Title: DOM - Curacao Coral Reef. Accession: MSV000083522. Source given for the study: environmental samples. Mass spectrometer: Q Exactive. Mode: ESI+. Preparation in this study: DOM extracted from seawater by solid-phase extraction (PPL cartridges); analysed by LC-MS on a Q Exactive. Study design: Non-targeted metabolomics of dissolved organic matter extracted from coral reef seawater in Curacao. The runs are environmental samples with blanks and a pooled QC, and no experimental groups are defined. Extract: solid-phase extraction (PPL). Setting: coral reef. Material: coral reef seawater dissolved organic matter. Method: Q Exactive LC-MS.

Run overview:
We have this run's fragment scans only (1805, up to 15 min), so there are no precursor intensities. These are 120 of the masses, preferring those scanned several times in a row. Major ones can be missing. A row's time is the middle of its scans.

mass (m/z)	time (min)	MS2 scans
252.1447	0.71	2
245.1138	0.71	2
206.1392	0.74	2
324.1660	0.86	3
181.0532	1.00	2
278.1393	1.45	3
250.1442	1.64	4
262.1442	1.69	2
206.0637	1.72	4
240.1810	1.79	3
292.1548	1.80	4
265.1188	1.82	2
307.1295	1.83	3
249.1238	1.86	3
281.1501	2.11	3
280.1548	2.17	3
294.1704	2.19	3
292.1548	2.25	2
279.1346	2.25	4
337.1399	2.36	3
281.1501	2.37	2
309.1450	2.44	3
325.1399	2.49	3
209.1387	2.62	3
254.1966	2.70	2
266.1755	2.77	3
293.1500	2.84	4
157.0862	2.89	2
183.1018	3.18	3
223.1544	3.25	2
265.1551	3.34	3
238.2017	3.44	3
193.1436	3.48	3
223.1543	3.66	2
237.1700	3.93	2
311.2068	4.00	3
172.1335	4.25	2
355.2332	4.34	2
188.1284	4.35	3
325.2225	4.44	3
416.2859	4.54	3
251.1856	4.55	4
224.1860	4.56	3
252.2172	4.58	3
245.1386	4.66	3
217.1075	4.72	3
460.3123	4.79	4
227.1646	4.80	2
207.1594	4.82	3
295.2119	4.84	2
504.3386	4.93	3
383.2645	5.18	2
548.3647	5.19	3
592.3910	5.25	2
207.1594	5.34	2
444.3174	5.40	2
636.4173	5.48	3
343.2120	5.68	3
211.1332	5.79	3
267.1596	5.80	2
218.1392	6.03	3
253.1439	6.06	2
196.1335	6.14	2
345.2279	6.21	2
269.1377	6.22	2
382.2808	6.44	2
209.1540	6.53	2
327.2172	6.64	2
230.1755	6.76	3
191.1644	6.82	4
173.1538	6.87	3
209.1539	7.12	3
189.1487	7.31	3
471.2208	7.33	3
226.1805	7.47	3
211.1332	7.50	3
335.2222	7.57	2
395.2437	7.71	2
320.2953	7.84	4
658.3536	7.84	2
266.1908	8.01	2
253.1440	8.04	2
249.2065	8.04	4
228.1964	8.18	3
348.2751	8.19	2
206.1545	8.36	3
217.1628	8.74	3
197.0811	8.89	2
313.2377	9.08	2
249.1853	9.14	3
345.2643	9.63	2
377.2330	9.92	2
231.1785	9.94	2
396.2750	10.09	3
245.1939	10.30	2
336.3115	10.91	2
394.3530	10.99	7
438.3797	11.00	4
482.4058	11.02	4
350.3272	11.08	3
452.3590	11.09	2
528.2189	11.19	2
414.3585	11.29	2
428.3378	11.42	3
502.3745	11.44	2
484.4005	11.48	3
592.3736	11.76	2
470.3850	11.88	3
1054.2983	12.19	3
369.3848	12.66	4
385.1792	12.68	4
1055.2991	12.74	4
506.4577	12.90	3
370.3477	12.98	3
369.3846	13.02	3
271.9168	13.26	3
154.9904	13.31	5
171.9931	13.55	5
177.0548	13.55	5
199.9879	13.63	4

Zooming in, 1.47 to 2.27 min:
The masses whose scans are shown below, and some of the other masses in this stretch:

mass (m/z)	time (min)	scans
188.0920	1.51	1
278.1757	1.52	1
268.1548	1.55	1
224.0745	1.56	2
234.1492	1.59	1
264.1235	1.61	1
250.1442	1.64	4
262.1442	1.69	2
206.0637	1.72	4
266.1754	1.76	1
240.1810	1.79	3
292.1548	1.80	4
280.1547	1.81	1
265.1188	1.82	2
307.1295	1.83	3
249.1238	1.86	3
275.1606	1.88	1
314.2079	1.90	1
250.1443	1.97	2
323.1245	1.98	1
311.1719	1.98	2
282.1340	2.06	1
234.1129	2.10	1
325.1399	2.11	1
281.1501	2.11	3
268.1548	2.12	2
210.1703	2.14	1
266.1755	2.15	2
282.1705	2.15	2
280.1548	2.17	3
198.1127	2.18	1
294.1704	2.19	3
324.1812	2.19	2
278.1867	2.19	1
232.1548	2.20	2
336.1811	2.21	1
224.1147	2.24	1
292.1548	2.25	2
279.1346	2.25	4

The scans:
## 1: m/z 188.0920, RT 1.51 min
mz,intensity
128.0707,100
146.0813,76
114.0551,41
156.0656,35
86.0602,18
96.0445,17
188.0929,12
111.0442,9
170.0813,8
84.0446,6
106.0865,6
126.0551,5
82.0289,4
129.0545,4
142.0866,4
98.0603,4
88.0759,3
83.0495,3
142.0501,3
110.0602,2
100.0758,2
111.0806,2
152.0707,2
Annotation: Ion formula C8H14NO4+; adduct and structure open. Likely class: Organooxygen compounds.
Annotated peaks: 82.0289 C4H4NO+; 84.0446 C4H6NO+; 86.0602 C4H8NO+; 96.0445 C5H6NO+ (loss of C3H8O3); 106.0865 C4H12NO2+ (loss of C4H2O2); 111.0442 C6H7O2+ (loss of C2H7NO2); 114.0551 C5H8NO2+ (loss of C3H6O2); 126.0551 C6H8NO2+ (loss of C2H6O2); 128.0707 C6H10NO2+ (loss of C2H4O2); 129.0545 C6H9O3+ (loss of C2H5NO); 146.0813 C6H12NO3+ (loss of C2H2O); 156.0656 C7H10NO3+ (loss of CH4O); 170.0813 C8H12NO3+ (loss of H2O); 188.0929 precursor

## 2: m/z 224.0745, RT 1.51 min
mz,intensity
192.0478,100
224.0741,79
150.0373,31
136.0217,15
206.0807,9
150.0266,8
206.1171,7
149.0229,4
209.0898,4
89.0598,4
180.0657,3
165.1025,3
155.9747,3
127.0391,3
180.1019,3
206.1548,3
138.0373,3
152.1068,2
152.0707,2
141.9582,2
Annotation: Ranked ion formulas (unconfirmed): C11H14NO2S+ 0.86. The first would be C11H13NO2S as [M+H]+. If C11H14NO2S+: assigned product ions: 192.0478 C10H10NOS+, 150.0373 C8H8NS+, 136.0217 C7H6NS+. Mass differences fit CH4O to 192.0478.

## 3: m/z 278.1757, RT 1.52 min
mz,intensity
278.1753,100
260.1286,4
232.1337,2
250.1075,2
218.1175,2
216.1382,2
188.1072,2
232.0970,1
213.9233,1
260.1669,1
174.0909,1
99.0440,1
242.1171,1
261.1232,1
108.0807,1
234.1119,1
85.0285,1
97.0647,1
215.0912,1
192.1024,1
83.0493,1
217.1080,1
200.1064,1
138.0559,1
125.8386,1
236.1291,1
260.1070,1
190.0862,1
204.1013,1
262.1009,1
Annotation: Ion formula probably C16H24NO3+.
Annotated peaks: 83.0493 C5H7O+; 85.0285 C4H5O2+; 97.0647 C6H9O+; 99.0440 C5H7O2+; 108.0807 C7H10N+; 138.0559 C7H8NO2+; 174.0909 C11H12NO+; 188.1072 C12H14NO+ (loss of C4H10O2); 190.0862 C11H12NO2+ (loss of C5H12O); 192.1024 C11H14NO2+ (loss of C5H10O); 200.1064 C13H14NO+; 204.1013 C12H14NO2+ (loss of C4H10O); 216.1382 C14H18NO+ (loss of C2H6O2); 218.1175 C13H16NO2+ (loss of C3H8O); 232.1337 C14H18NO2+ (loss of C2H6O); 234.1119 C13H16NO3+ (loss of C3H8); 236.1291 C13H18NO3+ (loss of C3H6); 278.1753 precursor

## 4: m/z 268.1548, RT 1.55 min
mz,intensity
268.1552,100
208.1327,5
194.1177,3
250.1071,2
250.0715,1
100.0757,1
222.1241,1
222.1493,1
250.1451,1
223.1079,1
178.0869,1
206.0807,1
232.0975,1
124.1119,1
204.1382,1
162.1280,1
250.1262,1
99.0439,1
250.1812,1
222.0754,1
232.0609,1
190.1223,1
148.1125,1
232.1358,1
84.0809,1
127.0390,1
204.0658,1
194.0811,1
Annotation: Ion formula C14H22NO4+; adduct and structure open.
Annotated peaks: 84.0809 C5H10N+; 99.0439 C5H7O2+; 100.0757 C5H10NO+; 124.1119 C8H14N+; 127.0390 C6H7O3+; 148.1125 C10H14N+; 162.1280 C11H16N+; 178.0869 C10H12NO2+ (loss of C4H10O2); 190.1223 C12H16NO+ (loss of C2H6O3); 194.0811 C10H12NO3+ (loss of C4H10O); 194.1177 C11H16NO2+ (loss of C3H6O2); 204.1382 C13H18NO+ (loss of CH2O2 + H2O); 206.0807 C11H12NO3+; 208.1327 C12H18NO2+ (loss of C2H4O2); 222.1493 C13H20NO2+ (loss of CH2O2); 268.1552 precursor

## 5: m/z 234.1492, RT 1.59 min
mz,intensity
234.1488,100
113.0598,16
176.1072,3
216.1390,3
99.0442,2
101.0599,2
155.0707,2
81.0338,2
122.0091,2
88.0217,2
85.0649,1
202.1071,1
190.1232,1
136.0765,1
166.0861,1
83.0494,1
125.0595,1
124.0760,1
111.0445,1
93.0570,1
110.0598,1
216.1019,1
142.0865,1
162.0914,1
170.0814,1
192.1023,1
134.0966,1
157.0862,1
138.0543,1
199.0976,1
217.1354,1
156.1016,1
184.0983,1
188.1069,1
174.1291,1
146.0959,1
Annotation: Ion formula C14H20NO2+; adduct and structure open.
Annotated peaks: 81.0338 C5H5O+; 83.0494 C5H7O+; 85.0649 C5H9O+; 99.0442 C5H7O2+; 101.0599 C5H9O2+; 110.0598 C6H8NO+; 111.0445 C6H7O2+; 113.0598 C6H9O2+; 124.0760 C7H10NO+; 125.0595 C7H9O2+; 136.0765 C8H10NO+ (loss of C6H10O); 142.0865 C7H12NO2+ (loss of C7H8); 166.0861 C9H12NO2+ (loss of C5H8); 176.1072 C11H14NO+ (loss of C3H6O); 190.1232 C12H16NO+ (loss of C2H4O); 216.1390 C14H18NO+ (loss of H2O); 234.1488 precursor

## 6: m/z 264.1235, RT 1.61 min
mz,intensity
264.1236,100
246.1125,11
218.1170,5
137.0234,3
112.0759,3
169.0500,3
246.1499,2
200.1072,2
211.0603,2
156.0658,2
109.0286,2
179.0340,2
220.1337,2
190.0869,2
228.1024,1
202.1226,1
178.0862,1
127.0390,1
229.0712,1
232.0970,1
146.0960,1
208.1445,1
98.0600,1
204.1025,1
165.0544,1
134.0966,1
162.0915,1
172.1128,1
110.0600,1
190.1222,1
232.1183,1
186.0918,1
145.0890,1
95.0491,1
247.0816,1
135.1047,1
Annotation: C14H18NO4+; most likely C14H17NO4 as [M+H]+. No structure assigned.
Annotated peaks: 95.0491 C6H7O+; 98.0600 C5H8NO+; 109.0286 C6H5O2+; 110.0600 C6H8NO+; 112.0759 C6H10NO+; 127.0390 C6H7O3+; 134.0966 C9H12N+; 137.0234 C7H5O3+; 146.0960 C10H12N+; 156.0658 C7H10NO3+; 162.0915 C10H12NO+; 165.0544 C9H9O3+ (loss of C5H9NO); 169.0500 C8H9O4+ (loss of C6H9N); 172.1128 C12H14N+ (loss of C2H4O4); 178.0862 C10H12NO2+ (loss of C4H6O2); 179.0340 C9H7O4+ (loss of C5H11N); 186.0918 C12H12NO+ (loss of C2H6O3); 190.0869 C11H12NO2+ (loss of C3H6O2); 190.1222 C12H16NO+ (loss of C2H2O3); 200.1072 C13H14NO+ (loss of CH2O2 + H2O); 202.1226 C13H16NO+ (loss of CH2O3); 204.1025 C12H14NO2+ (loss of C2H4O2); 218.1170 C13H16NO2+ (loss of CH2O2); 220.1337 C13H18NO2+ (loss of CO2); 228.1024 C14H14NO2+ (loss of 2 H2O); 232.0970 C13H14NO3+ (loss of CH4O); 246.1125 C14H16NO3+ (loss of H2O); 264.1236 precursor

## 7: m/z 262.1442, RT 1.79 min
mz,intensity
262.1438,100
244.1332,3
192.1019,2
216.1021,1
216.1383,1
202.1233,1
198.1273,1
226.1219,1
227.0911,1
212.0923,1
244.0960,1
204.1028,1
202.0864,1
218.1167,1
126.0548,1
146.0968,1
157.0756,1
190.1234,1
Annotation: Ion formula C15H20NO3+; adduct and structure open.
Annotated peaks: 126.0548 C6H8NO2+; 146.0968 C10H12N+; 190.1234 C12H16NO+ (loss of C3H4O2); 192.1019 C11H14NO2+ (loss of C4H6O); 198.1273 C14H16N+ (loss of CH2O2 + H2O); 202.0864 C12H12NO2+ (loss of C3H8O); 202.1233 C13H16NO+ (loss of C2H4O2); 204.1028 C12H14NO2+ (loss of C3H6O); 216.1021 C13H14NO2+ (loss of C2H6O); 216.1383 C14H18NO+ (loss of CH2O2); 226.1219 C15H16NO+ (loss of 2 H2O); 244.1332 C15H18NO2+ (loss of H2O); 262.1438 precursor

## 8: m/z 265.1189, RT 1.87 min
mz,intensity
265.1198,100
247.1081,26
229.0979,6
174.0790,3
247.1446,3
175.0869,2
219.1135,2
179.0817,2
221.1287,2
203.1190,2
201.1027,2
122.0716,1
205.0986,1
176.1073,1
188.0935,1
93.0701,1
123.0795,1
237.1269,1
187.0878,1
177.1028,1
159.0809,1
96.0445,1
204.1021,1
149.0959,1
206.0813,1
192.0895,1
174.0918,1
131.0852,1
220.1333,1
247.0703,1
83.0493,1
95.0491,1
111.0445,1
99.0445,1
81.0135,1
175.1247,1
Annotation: Ion formula C13H17N2O4+; adduct and structure open.
Annotated peaks: 174.0790 C10H10N2O+•; 175.0869 C10H11N2O+ (loss of C3H6O3); 176.1073 C11H14NO+ (loss of C2H3NO3); 179.0817 C9H11N2O2+ (loss of C4H6O2); 201.1027 C12H13N2O+ (loss of CH2O2 + H2O); 203.1190 C12H15N2O+ (loss of CH2O3); 219.1135 C12H15N2O2+ (loss of CH2O2); 221.1287 C12H17N2O2+ (loss of CO2); 229.0979 C13H13N2O2+ (loss of 2 H2O); 247.1081 C13H15N2O3+ (loss of H2O); 265.1198 precursor

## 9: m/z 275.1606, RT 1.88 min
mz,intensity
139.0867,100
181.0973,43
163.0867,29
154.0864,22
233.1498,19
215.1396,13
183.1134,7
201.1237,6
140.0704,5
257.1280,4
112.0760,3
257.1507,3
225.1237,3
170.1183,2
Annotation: Ion formula C12H23N2O5+; adduct and structure open.
Annotated peaks: 139.0867 C7H11N2O+; 140.0704 C7H10NO2+; 154.0864 C8H12NO2+; 163.0867 C9H11N2O+; 181.0973 C9H13N2O2+; 183.1134 C9H15N2O2+ (loss of C3H8O3); 201.1237 C9H17N2O3+ (loss of C3H6O2); 215.1396 C10H19N2O3+ (loss of C2H4O2); 233.1498 C10H21N2O4+ (loss of C2H2O)

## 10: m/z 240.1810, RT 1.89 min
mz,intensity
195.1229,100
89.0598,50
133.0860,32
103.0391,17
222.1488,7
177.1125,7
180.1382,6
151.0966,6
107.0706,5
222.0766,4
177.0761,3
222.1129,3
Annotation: C10H26NO5+; most likely C10H22O5 as [M+NH4]+. No structure assigned. Likely class: Organooxygen compounds.
Annotated peaks: 89.0598 C4H9O2+; 103.0391 C4H7O3+; 107.0706 C4H11O3+; 151.0966 C6H15O4+ (loss of C4H11NO); 177.1125 C8H17O4+; 195.1229 C8H19O5+ (loss of C2H7N)
Candidates for C10H22O5 [M+NH4]+, with the chance of each: 3,6,9,12-Tetraoxatetradecan-1-ol, CCOCCOCCOCCOCCO 43%; not listed 57%

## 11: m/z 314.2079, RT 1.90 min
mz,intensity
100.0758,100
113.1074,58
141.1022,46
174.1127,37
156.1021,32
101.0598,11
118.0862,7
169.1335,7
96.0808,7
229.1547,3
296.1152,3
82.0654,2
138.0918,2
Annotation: Ion formula probably C15H28N3O4+.
Annotated peaks: 96.0808 C6H10N+; 100.0758 C5H10NO+; 101.0598 C5H9O2+; 113.1074 C6H13N2+; 118.0862 C5H12NO2+; 141.1022 C7H13N2O+; 156.1021 C8H14NO2+; 169.1335 C9H17N2O+; 174.1127 C8H16NO3+

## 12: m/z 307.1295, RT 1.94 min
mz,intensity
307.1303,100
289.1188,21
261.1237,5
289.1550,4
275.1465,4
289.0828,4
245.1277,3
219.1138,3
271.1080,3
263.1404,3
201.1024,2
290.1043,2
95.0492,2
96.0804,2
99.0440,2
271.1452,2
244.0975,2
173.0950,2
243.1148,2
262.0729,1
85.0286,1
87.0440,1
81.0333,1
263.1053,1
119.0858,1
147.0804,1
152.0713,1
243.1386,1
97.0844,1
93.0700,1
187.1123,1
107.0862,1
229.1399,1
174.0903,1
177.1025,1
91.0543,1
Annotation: Ion formula C15H19N2O5+; adduct and structure open.
Annotated peaks: 81.0333 C5H5O+; 85.0286 C4H5O2+; 87.0440 C4H7O2+; 91.0543 C7H7+; 93.0700 C7H9+; 95.0492 C6H7O+; 96.0804 C6H10N+; 99.0440 C5H7O2+; 107.0862 C8H11+; 119.0858 C9H11+; 147.0804 C10H11O+; 152.0713 C8H10NO2+; 177.1025 C10H13N2O+; 187.1123 C13H15O+; 201.1024 C12H13N2O+; 219.1138 C12H15N2O2+ (loss of C3H4O3); 244.0975 C14H14NO3+ (loss of CH5NO2); 245.1277 C14H17N2O2+ (loss of CH2O3); 261.1237 C14H17N2O3+ (loss of CH2O2); 271.1080 C15H15N2O3+ (loss of 2 H2O); 289.1188 C15H17N2O4+ (loss of H2O); 307.1303 precursor

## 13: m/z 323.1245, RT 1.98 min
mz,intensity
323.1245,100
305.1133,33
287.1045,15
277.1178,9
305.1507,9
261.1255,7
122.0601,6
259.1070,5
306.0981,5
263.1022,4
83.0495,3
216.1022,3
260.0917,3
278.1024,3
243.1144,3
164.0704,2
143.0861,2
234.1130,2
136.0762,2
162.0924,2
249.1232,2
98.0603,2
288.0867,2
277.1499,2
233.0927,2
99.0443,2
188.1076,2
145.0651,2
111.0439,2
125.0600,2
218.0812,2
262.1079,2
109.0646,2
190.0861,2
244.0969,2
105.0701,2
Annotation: Ion formula C15H19N2O6+; adduct and structure open.
Annotated peaks: 83.0495 C5H7O+; 98.0603 C5H8NO+; 99.0443 C5H7O2+; 105.0701 C8H9+; 109.0646 C7H9O+; 111.0439 C6H7O2+; 122.0601 C7H8NO+; 125.0600 C7H9O2+; 136.0762 C8H10NO+; 143.0861 C11H11+; 145.0651 C10H9O+; 162.0924 C10H12NO+; 164.0704 C9H10NO2+; 188.1076 C12H14NO+; 190.0861 C11H12NO2+; 216.1022 C13H14NO2+; 218.0812 C12H12NO3+; 233.0927 C12H13N2O3+ (loss of C3H6O3); 234.1130 C13H16NO3+ (loss of C2H3NO3); 244.0969 C14H14NO3+ (loss of CH5NO3); 249.1232 C13H17N2O3+ (loss of C2H2O3); 259.1070 C14H15N2O3+ (loss of CH2O2 + H2O); 260.0917 C14H14NO4+ (loss of CH5NO2); 262.1079 C14H16NO4+ (loss of CH3NO2); 263.1022 C13H15N2O4+ (loss of C2H4O2); 277.1178 C14H17N2O4+ (loss of CH2O2); 278.1024 C14H16NO5+ (loss of CH3NO); 288.0867 C15H14NO5+ (loss of H2O + NH3); 305.1133 C15H17N2O5+ (loss of H2O); 306.0981 C15H16NO6+ (loss of NH3); 323.1245 precursor

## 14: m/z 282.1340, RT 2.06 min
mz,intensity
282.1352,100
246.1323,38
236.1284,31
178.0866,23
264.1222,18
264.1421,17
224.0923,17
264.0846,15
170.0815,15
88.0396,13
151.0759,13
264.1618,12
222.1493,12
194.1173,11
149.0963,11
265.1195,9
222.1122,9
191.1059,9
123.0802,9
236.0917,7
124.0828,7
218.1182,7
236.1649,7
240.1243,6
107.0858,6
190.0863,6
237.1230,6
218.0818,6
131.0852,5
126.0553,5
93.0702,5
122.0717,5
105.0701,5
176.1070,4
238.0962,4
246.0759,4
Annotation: C14H20NO5+; most likely C14H19NO5 as [M+H]+. No structure assigned.
Annotated peaks: 88.0396 C3H6NO2+; 93.0702 C7H9+; 105.0701 C8H9+; 107.0858 C8H11+; 123.0802 C8H11O+; 126.0553 C6H8NO2+; 131.0852 C10H11+; 149.0963 C10H13O+; 151.0759 C9H11O2+; 170.0815 C8H12NO3+; 176.1070 C11H14NO+; 178.0866 C10H12NO2+; 190.0863 C11H12NO2+ (loss of C3H8O3); 191.1059 C12H15O2+ (loss of C2H5NO3); 194.1173 C11H16NO2+ (loss of C3H4O3); 218.0818 C12H12NO3+; 218.1182 C13H16NO2+ (loss of CH2O2 + H2O); 222.1122 C12H16NO3+ (loss of C2H4O2); 224.0923 C11H14NO4+ (loss of C3H6O); 236.0917 C12H14NO4+ (loss of C2H6O); 236.1284 C13H18NO3+ (loss of CH2O2); 282.1352 precursor

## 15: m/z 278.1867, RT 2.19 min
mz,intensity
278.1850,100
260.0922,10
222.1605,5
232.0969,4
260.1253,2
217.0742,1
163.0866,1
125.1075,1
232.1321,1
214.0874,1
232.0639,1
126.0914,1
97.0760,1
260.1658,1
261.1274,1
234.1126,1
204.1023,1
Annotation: Ion formula probably C15H24N3O2+. Another ion of the same compound would help confirm this.

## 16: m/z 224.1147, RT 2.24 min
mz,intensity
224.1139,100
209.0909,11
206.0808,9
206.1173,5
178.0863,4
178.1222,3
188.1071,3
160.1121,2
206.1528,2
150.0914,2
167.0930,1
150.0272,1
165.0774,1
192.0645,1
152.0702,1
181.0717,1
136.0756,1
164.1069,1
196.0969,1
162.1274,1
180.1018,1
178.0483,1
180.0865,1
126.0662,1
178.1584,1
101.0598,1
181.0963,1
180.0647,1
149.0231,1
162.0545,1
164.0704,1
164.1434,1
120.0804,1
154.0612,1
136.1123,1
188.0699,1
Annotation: C9H14N5O2+; most likely C9H13N5O2 as [M+H]+. No structure assigned. A better scan would help confirm this.
Annotated peaks: 101.0598 C5H9O2+; 126.0662 C5H8N3O+ (loss of C4H6N2O); 154.0612 C6H8N3O2+ (loss of C3H6N2); 165.0774 C7H9N4O+ (loss of C2H5NO); 167.0930 C7H11N4O+ (loss of C2H3NO); 181.0717 C7H9N4O2+ (loss of C2H5N); 206.0808 C9H10N4O2+•; 209.0909 C8H11N5O2+•; 224.1139 precursor
Candidates for C9H13N5O2 [M+H]+, with the chance of each: 8-(dimethylamino)-3,7-dimethylpurine-2,6-dione, CN(C)c1nc2c(c(=O)[nH]c(=O)n2C)n1C 10%; not listed 90%

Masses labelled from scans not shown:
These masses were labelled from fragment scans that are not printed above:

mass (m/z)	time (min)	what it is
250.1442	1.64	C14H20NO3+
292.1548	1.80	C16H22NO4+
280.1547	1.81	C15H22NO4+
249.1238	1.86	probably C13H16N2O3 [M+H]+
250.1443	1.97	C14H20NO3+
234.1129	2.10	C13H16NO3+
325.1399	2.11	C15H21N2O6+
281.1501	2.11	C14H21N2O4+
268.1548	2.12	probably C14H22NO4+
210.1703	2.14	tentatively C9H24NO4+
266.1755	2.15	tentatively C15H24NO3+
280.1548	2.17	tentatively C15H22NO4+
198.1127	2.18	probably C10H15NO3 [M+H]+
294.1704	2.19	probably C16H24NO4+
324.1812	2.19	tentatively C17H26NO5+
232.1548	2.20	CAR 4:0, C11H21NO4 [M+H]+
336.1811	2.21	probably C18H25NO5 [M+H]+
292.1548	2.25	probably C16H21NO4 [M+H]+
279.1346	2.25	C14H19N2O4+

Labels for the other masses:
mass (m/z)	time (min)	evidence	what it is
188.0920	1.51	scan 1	C8H14NO4+
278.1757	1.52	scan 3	tentatively C16H24NO3+
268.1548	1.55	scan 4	C14H22NO4+
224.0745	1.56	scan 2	unknown
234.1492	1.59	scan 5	C14H20NO2+
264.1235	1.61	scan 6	probably C14H17NO4 [M+H]+
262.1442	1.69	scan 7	C15H20NO3+
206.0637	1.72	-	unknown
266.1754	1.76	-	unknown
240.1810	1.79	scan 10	probably C10H22O5 [M+NH4]+
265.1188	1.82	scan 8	C13H17N2O4+
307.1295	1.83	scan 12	C15H19N2O5+
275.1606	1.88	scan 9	C12H23N2O5+
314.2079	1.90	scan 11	tentatively C15H28N3O4+
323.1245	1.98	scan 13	C15H19N2O6+
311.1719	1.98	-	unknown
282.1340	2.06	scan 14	probably C14H19NO5 [M+H]+
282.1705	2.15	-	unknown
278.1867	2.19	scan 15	tentatively C15H24N3O2+
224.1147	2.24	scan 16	probably C9H13N5O2 [M+H]+